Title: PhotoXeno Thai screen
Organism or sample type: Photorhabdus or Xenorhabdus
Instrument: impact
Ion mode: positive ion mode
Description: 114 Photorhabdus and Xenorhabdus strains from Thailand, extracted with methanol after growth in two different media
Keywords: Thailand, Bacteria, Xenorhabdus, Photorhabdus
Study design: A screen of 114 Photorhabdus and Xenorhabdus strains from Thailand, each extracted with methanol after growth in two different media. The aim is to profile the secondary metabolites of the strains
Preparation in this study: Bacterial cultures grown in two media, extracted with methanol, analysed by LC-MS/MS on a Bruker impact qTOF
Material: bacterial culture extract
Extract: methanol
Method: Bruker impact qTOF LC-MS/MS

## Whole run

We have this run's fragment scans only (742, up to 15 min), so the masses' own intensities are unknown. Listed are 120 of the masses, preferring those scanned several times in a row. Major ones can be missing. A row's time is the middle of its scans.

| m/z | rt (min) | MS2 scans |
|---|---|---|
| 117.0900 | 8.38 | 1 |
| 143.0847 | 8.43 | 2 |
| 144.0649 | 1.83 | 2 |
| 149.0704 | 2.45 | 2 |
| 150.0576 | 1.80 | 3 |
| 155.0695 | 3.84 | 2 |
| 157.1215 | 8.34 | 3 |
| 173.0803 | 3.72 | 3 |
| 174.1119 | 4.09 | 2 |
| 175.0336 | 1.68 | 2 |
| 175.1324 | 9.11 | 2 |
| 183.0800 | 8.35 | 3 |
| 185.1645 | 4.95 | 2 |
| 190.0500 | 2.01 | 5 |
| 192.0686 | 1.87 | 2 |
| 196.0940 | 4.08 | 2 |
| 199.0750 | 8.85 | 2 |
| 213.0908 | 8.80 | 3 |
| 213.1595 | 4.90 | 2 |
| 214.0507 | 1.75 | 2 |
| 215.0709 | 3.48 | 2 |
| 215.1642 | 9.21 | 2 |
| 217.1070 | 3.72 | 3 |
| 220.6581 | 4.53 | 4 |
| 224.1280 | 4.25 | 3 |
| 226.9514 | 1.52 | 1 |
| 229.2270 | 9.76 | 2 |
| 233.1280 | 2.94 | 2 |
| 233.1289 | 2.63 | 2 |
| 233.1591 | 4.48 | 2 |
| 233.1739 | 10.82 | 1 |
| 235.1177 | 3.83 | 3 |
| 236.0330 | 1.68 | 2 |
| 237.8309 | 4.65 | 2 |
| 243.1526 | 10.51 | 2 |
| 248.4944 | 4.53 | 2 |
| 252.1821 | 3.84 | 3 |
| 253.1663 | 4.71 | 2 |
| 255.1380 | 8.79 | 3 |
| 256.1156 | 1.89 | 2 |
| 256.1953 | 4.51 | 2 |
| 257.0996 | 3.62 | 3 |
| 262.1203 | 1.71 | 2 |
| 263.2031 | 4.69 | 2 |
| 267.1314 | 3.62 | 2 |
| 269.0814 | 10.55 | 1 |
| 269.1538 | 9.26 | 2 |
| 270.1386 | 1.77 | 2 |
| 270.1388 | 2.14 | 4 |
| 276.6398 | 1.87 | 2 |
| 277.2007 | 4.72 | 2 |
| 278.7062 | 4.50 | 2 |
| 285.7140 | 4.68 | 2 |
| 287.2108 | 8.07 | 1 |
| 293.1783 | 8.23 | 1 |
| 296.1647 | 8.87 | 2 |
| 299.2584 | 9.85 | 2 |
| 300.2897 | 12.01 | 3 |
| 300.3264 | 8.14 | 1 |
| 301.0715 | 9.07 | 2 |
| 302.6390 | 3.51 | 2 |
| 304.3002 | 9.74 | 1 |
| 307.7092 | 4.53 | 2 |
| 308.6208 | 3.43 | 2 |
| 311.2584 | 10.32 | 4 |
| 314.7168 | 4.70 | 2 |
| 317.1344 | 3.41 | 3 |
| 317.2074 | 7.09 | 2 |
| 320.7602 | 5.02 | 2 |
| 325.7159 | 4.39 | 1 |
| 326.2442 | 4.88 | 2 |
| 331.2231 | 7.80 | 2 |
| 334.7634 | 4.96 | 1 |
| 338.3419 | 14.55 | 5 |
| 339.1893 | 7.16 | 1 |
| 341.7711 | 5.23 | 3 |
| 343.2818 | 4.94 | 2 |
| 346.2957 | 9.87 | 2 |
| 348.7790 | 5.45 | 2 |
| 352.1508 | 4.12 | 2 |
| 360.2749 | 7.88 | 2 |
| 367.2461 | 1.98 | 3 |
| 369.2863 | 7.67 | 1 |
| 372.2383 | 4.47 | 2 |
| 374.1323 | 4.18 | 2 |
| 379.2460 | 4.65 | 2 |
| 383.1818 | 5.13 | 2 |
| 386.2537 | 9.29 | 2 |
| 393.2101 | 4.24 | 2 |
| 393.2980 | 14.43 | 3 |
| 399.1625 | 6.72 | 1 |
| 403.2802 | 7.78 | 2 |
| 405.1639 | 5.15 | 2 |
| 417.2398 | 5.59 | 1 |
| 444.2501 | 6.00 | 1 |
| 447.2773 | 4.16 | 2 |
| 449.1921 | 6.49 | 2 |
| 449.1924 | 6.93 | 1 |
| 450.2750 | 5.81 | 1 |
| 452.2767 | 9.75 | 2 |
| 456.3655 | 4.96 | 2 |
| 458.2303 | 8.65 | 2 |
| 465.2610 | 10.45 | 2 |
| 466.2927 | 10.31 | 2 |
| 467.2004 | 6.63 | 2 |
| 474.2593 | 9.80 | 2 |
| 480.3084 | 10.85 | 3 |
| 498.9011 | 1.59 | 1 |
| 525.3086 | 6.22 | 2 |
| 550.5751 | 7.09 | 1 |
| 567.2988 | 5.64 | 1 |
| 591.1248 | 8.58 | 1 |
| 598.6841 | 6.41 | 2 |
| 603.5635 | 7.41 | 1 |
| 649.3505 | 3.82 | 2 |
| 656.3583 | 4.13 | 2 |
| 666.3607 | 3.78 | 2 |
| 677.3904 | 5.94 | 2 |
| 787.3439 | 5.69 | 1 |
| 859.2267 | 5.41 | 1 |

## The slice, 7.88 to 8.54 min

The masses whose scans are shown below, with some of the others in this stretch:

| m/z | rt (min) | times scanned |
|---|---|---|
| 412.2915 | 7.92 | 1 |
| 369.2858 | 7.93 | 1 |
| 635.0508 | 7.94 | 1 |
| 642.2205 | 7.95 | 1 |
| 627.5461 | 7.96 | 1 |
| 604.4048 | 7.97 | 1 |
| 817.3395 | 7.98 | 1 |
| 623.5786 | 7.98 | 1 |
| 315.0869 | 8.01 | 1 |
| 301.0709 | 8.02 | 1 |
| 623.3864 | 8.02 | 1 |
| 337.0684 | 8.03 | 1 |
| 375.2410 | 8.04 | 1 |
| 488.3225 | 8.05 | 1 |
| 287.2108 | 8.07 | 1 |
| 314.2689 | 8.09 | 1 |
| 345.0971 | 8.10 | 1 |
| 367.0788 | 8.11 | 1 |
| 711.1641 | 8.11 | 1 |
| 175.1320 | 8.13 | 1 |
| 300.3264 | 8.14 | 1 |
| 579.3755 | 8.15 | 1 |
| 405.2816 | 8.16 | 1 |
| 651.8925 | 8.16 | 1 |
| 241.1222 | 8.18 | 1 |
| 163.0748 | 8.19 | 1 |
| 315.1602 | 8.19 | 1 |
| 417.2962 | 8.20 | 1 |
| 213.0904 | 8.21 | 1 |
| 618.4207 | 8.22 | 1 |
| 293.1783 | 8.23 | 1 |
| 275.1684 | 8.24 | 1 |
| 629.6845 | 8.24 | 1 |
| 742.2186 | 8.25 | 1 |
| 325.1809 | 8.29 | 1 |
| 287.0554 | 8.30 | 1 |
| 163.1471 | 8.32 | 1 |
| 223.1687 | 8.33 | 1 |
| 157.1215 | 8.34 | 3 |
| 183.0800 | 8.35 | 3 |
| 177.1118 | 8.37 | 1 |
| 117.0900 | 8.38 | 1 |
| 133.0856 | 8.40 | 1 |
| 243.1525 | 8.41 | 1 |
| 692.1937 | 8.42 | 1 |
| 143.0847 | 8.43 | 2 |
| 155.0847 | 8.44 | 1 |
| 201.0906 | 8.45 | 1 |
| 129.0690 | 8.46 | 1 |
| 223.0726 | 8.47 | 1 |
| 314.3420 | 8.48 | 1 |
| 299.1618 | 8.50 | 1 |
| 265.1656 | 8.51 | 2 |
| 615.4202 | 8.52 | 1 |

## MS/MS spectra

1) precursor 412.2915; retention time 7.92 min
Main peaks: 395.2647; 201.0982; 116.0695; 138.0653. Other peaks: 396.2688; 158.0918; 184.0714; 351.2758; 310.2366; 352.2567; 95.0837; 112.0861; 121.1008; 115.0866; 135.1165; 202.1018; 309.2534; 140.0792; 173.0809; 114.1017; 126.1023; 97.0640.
Formula candidates: C20H38N5O4+ 0.32. Losses from the precursor: NH3 to 395.2647. Small ions: 135.1165 C10H15+, 116.0695 C5H10NO2+, 115.0866 C5H11N2O+.

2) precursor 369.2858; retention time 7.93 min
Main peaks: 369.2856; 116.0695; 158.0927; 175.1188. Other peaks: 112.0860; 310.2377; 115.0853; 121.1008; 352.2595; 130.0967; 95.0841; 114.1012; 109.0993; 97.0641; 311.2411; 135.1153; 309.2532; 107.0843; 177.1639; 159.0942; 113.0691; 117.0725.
Ion C19H37N4O3+, likely [M+H]+ of C19H36N4O3; structure open. Estimated probability 0.99. Class: Carboxylic acids and derivatives.

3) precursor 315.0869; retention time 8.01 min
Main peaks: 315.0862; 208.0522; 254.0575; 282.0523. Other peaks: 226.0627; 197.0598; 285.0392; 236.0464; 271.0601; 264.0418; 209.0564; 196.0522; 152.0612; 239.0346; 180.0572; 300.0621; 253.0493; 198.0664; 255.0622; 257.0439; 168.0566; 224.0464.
Formula candidates: C17H16ClN2O2+ 0.45; C17H15O6+ 0.16; C14H19O6S+ 0.14.

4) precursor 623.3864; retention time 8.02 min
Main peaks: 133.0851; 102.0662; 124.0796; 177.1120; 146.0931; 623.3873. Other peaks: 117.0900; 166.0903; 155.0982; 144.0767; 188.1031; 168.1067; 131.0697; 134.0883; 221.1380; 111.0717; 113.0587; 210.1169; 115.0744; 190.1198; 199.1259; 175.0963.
Tentative composition C34H56KN4O4+. This ion alone may not settle the call. Estimated probability 0.75.

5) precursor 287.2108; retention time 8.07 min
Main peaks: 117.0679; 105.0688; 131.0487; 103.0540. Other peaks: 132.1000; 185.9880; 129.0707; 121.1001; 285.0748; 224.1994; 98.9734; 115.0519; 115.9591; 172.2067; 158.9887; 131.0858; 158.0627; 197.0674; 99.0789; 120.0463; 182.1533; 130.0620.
Assigned ions: 117.0679 C9H9+, 105.0688 C8H9+. Tentative composition C18H27N2O+. Estimated probability 0.59.
Possible structures for C18H26N2O [M+H]+ (probability):
CCCC(=O)N1CCN(CC=Cc2ccccc2)CC1C, p=0.15
1-[4-[(E)-3-phenylprop-2-enyl]piperazin-1-yl]pentan-1-one, CCCCC(=O)N1CCN(CC=Cc2ccccc2)CC1, p=0.12
CCC(=O)N1C(C)CN(CC=Cc2ccccc2)CC1C, p=0.05
something else, p=0.68

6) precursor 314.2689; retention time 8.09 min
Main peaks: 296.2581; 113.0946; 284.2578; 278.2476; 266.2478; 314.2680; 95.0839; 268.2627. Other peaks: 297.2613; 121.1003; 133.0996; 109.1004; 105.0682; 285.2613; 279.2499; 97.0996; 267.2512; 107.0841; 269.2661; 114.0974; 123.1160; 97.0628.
Fragment formulas: 296.2581 C18H34NO2+, 284.2578 C17H34NO2+, 113.0946 C7H13O+. The ion is C18H36NO3+. Estimated probability 0.93.

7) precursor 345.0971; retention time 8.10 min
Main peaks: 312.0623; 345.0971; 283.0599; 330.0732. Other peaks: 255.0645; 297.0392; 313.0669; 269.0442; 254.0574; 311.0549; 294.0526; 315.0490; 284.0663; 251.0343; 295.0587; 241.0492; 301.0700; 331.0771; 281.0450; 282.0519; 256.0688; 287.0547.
Ion C18H17O7+, likely [M+H]+ of C18H16O7; structure open. Estimated probability 0.99. Class: Anthracenes.

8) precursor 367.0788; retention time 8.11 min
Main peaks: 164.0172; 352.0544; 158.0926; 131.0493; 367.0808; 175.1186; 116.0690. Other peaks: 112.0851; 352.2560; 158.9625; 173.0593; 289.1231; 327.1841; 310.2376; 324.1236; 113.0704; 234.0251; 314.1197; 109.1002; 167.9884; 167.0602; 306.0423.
Elutes with scan 7, and together they fit one molecule, C18H16O7, as [M+H]+ there and [M+Na]+ here. The ion is then C18H16NaO7+.

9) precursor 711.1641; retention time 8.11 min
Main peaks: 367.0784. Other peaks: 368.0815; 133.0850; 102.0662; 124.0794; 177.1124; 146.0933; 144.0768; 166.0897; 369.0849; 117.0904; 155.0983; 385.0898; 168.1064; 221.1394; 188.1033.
Appears at about the same time as scan 7, and the two masses fit one molecule, C18H16O7, as [M+H]+ there and [2M+Na]+ here. That would make the ion C36H32NaO14+.

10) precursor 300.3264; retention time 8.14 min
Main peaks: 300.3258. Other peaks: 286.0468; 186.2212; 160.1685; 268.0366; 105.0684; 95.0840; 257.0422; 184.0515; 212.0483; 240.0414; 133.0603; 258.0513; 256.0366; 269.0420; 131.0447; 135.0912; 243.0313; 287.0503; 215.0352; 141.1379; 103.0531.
Small ions: 160.1685 C9H22NO+.

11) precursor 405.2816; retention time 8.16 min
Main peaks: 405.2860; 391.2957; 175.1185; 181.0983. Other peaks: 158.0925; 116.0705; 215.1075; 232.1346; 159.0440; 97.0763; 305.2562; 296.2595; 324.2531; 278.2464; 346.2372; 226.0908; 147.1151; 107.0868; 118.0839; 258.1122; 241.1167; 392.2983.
Ion C22H37N4O3+, likely [M+H]+ of C22H36N4O3; structure open. A better scan would help confirm this. Estimated probability 0.75.

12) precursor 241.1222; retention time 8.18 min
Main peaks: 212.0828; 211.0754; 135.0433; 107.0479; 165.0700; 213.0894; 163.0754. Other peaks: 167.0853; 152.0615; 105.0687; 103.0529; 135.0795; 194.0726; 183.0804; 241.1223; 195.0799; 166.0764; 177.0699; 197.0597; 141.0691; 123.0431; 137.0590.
Tentative composition C16H17O2+. Possibly formed in the source. Estimated probability 0.71.

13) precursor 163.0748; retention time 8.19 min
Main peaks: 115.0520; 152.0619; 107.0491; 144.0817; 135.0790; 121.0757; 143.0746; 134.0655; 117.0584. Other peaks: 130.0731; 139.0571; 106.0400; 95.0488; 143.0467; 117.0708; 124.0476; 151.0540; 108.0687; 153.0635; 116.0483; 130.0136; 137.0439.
Ion C10H11O2+, likely [M+H]+ of C10H10O2; structure open. Much of the strong signal is not assigned to this ion.

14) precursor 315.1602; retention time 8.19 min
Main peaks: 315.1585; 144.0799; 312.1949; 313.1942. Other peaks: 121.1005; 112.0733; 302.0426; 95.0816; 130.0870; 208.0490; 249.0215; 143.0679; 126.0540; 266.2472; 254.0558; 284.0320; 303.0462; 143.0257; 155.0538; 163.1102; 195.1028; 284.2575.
Tentative composition C19H23O4+. A better scan would help confirm this. Much of the strong signal is not assigned to this ion.

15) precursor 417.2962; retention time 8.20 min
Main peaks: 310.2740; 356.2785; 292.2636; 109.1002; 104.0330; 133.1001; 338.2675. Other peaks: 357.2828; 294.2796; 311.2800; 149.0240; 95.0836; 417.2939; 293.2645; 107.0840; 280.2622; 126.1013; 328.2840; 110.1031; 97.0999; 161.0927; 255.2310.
Ion C21H41N2O6+, likely [M+H]+ of C21H40N2O6; structure open. Estimated probability 0.77.

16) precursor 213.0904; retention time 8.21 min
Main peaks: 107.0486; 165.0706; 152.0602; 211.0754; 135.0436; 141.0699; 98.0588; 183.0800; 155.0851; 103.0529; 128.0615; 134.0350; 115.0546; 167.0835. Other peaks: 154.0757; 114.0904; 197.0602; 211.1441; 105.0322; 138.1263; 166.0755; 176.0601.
Assigned product ions: 165.0706 C13H9+, 141.0699 C11H9+, 135.0436 C8H7O2+, 107.0486 C7H7O+. The ion is C14H13O2+. Estimated probability 1.00.

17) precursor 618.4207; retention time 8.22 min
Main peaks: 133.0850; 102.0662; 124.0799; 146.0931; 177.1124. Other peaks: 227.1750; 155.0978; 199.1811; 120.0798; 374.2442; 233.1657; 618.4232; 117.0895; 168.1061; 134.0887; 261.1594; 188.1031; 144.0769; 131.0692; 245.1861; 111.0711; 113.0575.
Ion C33H56N5O6+, likely [M+H]+ of C33H55N5O6; structure open. A better scan would help confirm this. Estimated probability 0.89.

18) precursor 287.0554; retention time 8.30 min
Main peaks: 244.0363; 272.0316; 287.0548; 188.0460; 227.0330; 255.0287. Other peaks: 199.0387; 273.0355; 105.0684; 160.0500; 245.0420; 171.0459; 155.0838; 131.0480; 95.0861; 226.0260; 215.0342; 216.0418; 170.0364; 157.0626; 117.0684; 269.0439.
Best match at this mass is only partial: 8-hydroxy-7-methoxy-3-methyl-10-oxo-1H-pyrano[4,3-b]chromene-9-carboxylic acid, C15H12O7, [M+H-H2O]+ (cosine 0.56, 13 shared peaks). Formula candidates: C15H11O6+ 0.79. Top candidate: [M+H]+ of C15H10O6. Losses from the precursor: CH4O to 255.0287, C2H4O2 to 227.0330.

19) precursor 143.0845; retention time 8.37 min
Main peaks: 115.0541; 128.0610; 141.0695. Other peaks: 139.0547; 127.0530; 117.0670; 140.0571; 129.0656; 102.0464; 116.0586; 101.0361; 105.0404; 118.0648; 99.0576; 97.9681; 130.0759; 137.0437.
The ion is C11H11+. A better scan would help confirm this. Estimated probability 0.93.

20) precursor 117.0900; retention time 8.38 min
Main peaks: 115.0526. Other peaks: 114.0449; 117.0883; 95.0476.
Tentative composition C6H13O2+. Much of the strong signal is not assigned to this ion.

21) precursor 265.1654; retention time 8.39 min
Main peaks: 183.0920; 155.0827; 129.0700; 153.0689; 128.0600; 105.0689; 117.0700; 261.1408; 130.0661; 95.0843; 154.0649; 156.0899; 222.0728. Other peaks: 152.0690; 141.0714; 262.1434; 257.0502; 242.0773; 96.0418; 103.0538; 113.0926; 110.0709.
Formula candidates: C18H21N2+ 0.16.

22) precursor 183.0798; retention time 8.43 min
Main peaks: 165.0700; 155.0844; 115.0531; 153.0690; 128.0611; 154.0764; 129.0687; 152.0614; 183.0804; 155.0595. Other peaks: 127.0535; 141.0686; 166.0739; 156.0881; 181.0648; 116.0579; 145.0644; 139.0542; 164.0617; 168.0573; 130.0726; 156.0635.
Assigned product ions: 165.0700 C13H9+, 155.0844 C12H11+, 115.0531 C9H7+. The ion is C13H11O+. Estimated probability 0.99.

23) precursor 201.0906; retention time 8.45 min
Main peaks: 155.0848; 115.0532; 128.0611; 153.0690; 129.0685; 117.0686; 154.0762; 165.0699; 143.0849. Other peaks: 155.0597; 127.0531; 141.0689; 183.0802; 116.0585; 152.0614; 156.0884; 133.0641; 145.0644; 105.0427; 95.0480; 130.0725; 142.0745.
Peaks explained: 165.0699 C13H9+, 155.0848 C12H11+, 153.0690 C12H9+, 129.0685 C10H9+, 117.0686 C9H9+, 115.0532 C9H7+. The ion is C13H13O2+. Estimated probability 0.93.

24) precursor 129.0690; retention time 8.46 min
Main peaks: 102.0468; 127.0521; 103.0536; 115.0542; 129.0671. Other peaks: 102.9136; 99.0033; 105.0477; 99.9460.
The ion is C10H9+. Estimated probability 1.00.

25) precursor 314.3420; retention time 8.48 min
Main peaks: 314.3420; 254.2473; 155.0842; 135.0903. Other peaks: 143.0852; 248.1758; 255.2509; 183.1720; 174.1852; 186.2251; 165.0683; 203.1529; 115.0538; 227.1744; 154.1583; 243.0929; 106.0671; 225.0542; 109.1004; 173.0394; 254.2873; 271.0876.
Small ions: 174.1852 C10H24NO+.

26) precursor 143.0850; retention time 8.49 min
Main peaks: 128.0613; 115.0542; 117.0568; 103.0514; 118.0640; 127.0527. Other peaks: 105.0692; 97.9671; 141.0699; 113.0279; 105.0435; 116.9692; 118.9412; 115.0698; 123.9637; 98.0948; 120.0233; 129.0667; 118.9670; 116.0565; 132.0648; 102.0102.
The ion is C11H11+.

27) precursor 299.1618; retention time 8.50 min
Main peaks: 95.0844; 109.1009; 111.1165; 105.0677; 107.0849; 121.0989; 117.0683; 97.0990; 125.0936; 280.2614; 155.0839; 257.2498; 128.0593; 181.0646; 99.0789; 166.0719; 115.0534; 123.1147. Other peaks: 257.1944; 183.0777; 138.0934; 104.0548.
Assigned product ions: 121.0989 C9H13+, 111.1165 C8H15+, 109.1009 C8H13+, 107.0849 C8H11+, 105.0677 C8H9+, 95.0844 C7H11+. Tentative composition C19H23O3+. Estimated probability 0.75.

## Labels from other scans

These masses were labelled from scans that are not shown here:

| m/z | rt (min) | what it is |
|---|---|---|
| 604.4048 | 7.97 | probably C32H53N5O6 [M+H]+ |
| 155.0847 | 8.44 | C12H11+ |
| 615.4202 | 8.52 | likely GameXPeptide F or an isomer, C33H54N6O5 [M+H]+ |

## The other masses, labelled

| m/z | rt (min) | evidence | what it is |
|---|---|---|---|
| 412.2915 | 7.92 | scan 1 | no label |
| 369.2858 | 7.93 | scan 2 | probably C19H36N4O3 [M+H]+ |
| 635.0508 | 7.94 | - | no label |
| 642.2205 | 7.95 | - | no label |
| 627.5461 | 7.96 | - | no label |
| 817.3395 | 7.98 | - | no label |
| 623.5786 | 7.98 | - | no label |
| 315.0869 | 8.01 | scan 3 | no label |
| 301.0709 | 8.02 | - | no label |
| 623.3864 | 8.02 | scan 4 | tentatively C34H56KN4O4+ |
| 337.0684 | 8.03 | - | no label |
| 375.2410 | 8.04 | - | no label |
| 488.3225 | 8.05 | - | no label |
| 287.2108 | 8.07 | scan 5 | tentatively C18H27N2O+ |
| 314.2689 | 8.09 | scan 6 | C18H36NO3+ |
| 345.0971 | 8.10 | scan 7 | probably C18H16O7 [M+H]+ |
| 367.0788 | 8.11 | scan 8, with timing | probably [M+Na]+ of the molecule that gives 345.0971 (C18H16O7) |
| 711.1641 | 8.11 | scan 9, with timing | probably [2M+Na]+ of the molecule that gives 345.0971 (C18H16O7) |
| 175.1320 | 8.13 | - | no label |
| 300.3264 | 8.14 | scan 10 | no label |
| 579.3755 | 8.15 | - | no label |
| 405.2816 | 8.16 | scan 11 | probably C22H36N4O3 [M+H]+ |
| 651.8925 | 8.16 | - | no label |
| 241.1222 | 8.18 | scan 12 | tentatively C16H17O2+ |
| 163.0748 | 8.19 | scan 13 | probably C10H10O2 [M+H]+ (the spectrum may be mixed) |
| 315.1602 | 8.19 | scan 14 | tentatively C19H23O4+ (the spectrum may be mixed) |
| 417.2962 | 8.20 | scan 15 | probably C21H40N2O6 [M+H]+ |
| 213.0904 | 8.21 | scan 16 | C14H13O2+ |
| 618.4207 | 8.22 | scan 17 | probably C33H55N5O6 [M+H]+ |
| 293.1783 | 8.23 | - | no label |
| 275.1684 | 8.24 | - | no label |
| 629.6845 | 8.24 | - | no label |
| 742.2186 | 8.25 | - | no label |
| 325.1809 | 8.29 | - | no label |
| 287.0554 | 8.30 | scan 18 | no label |
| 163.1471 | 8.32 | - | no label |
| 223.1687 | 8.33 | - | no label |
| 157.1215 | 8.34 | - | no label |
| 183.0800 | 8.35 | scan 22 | C13H11O+ |
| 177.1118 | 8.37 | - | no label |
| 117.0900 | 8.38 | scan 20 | tentatively C6H13O2+ (the spectrum may be mixed) |
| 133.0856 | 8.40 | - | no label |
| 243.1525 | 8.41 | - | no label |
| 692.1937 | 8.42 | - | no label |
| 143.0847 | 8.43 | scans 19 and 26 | probably C11H11+ |
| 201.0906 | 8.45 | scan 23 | C13H13O2+ |
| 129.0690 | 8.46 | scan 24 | C10H9+ |
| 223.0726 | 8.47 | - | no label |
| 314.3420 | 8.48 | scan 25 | no label |
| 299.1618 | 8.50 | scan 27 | tentatively C19H23O3+ |
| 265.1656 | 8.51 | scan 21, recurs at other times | no label (perhaps background, or a peak's tail) |

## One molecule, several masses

- At 8.10 min, 3 masses probably come from one molecule, C18H16O7: 345.0971 [M+H]+, 367.0788 [M+Na]+ and 711.1641 [2M+Na]+.